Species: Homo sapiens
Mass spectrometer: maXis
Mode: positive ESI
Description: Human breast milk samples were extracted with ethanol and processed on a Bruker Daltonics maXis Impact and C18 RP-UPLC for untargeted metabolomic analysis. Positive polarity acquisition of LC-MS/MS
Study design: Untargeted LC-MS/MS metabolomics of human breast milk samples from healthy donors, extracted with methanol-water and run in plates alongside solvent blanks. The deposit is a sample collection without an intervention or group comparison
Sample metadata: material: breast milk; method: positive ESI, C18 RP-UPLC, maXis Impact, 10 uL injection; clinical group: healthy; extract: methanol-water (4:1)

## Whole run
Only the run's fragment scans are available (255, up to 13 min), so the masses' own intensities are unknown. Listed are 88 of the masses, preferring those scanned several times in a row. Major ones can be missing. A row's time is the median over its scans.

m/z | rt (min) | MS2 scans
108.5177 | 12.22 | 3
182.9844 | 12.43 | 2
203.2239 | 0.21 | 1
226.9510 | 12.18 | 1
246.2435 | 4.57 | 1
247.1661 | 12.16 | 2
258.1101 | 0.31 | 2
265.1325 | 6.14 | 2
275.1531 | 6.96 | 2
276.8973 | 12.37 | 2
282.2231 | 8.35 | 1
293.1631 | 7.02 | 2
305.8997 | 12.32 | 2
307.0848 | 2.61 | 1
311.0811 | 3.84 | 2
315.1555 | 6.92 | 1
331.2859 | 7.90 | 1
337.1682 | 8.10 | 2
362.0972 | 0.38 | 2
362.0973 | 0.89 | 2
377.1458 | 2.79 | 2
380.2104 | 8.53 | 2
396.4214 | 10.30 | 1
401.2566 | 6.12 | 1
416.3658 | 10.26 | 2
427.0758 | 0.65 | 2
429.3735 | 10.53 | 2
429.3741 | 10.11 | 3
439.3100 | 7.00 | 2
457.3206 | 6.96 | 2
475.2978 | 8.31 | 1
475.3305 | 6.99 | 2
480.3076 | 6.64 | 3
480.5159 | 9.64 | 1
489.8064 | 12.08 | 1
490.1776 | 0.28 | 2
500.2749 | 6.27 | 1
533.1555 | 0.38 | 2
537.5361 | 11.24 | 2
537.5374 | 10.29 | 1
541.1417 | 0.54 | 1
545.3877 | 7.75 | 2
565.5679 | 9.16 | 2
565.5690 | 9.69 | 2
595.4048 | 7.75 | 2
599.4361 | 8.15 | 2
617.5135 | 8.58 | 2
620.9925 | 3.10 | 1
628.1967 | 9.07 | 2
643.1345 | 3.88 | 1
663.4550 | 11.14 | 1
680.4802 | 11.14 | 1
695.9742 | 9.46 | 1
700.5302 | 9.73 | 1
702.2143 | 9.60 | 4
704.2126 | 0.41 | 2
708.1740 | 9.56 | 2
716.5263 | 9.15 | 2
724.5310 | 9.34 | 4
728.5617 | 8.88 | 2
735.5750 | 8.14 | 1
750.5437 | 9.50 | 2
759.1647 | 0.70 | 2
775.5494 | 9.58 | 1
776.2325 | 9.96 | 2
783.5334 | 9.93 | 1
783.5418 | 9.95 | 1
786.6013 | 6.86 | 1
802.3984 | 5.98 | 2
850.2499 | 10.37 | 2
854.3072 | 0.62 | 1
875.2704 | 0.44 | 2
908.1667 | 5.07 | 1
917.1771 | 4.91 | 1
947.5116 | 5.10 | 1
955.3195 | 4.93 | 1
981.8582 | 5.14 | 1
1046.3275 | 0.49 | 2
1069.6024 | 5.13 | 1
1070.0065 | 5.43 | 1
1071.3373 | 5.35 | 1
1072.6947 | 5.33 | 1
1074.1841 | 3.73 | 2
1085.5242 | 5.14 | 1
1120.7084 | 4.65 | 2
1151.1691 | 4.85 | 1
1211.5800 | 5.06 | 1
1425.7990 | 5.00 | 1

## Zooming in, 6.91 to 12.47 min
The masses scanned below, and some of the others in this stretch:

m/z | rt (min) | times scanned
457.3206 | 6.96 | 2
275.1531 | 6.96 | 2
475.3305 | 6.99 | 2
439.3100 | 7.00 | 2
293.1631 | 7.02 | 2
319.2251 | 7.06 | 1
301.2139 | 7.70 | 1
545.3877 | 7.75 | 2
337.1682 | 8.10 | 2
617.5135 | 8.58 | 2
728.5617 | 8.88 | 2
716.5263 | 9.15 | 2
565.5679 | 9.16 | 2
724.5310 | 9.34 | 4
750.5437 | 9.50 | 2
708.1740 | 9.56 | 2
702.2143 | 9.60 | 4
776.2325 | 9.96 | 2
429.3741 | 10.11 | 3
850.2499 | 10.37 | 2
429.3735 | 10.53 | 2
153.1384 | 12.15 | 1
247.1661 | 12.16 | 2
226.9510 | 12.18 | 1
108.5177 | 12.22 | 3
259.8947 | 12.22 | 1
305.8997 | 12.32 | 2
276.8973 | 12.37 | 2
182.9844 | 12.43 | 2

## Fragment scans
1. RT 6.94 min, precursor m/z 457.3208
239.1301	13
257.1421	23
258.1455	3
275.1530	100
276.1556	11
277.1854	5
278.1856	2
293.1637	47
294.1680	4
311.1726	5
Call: Ranked ion formulas (unconfirmed): C23H45N4O3S+, score 0.08. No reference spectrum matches.

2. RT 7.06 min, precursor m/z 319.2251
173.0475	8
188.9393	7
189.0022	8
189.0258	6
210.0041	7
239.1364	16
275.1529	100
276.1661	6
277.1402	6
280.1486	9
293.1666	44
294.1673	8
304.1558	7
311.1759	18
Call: Tentative composition C18H32NaO3+. Another ion of the same compound would help confirm this. Some main peaks are unassigned, so the spectrum may be mixed.

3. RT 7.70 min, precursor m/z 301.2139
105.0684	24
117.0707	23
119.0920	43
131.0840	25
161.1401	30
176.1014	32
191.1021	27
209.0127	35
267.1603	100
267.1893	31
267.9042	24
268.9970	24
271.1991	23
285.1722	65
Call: Tentative composition C18H30NaO2+. This scan alone may not settle the call. Some main peaks are unassigned, so the spectrum may be mixed.

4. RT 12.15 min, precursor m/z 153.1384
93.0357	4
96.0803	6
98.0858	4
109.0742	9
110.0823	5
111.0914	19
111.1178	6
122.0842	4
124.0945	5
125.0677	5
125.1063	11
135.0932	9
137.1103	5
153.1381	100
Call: Composition C9H17N2+; not identified further.

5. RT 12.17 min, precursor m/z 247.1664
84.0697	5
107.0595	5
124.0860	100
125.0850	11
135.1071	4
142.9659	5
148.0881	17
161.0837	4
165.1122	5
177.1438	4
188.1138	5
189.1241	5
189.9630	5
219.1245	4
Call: Tentative composition C12H19N6+. Estimated probability 0.84.
Peaks: 107.0595: C6H7N2+ (loss of C6H12N4); 124.0860: C6H10N3+ (loss of C6H9N3)

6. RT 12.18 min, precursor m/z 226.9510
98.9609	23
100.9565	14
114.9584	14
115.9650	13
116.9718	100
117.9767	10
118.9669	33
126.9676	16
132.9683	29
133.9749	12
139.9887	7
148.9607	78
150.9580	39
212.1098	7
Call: Reads as salt cluster ion. Estimated probability 0.80.

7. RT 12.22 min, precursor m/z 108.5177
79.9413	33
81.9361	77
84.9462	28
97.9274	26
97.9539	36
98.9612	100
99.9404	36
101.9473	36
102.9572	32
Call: Reads as inorganic or metal-containing ion. Estimated probability 0.80.

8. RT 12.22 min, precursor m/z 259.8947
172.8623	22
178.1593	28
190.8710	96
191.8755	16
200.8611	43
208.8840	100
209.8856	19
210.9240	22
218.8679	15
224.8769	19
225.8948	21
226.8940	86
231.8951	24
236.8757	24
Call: Reads as inorganic or metal-containing ion. Estimated probability 0.80.

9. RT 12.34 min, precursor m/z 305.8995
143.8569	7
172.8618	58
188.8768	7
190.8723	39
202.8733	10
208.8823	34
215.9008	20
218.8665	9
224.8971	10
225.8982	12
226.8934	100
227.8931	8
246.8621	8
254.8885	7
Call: Reads as inorganic or metal-containing ion. Estimated probability 0.80.

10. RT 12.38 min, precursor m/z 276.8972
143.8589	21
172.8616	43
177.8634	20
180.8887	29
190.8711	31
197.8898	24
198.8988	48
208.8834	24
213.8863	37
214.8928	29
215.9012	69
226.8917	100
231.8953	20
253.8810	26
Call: Reads as inorganic or metal-containing ion. Estimated probability 0.80.

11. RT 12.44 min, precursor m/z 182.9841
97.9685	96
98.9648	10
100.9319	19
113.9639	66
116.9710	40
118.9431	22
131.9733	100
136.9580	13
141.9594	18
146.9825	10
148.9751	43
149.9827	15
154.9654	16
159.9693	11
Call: Reads as inorganic or metal-containing ion. Estimated probability 0.80.

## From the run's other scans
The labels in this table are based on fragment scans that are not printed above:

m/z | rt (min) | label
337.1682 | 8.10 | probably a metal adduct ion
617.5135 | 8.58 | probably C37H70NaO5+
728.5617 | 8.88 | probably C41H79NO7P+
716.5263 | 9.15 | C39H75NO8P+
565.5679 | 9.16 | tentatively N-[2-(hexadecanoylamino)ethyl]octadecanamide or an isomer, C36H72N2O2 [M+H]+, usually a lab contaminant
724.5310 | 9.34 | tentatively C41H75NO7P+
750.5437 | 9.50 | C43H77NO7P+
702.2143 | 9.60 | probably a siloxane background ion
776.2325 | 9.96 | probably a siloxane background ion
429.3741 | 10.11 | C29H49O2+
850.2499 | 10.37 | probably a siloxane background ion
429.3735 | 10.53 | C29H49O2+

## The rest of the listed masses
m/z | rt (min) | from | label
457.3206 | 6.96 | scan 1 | unlabelled
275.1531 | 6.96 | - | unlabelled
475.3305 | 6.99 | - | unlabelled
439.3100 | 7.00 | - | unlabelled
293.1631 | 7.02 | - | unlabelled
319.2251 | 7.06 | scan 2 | tentatively C18H32NaO3+ (the spectrum may be mixed)
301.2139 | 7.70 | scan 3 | tentatively C18H30NaO2+ (the spectrum may be mixed)
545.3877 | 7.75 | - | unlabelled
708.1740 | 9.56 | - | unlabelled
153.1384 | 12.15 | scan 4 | probably C9H17N2+
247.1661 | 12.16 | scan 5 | tentatively C12H19N6+
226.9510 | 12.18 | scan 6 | probably a salt cluster ion
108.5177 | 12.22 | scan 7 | probably an inorganic or metal-containing ion
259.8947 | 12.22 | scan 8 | probably an inorganic or metal-containing ion
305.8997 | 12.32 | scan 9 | probably an inorganic or metal-containing ion
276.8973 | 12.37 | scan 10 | probably an inorganic or metal-containing ion
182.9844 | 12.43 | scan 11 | probably an inorganic or metal-containing ion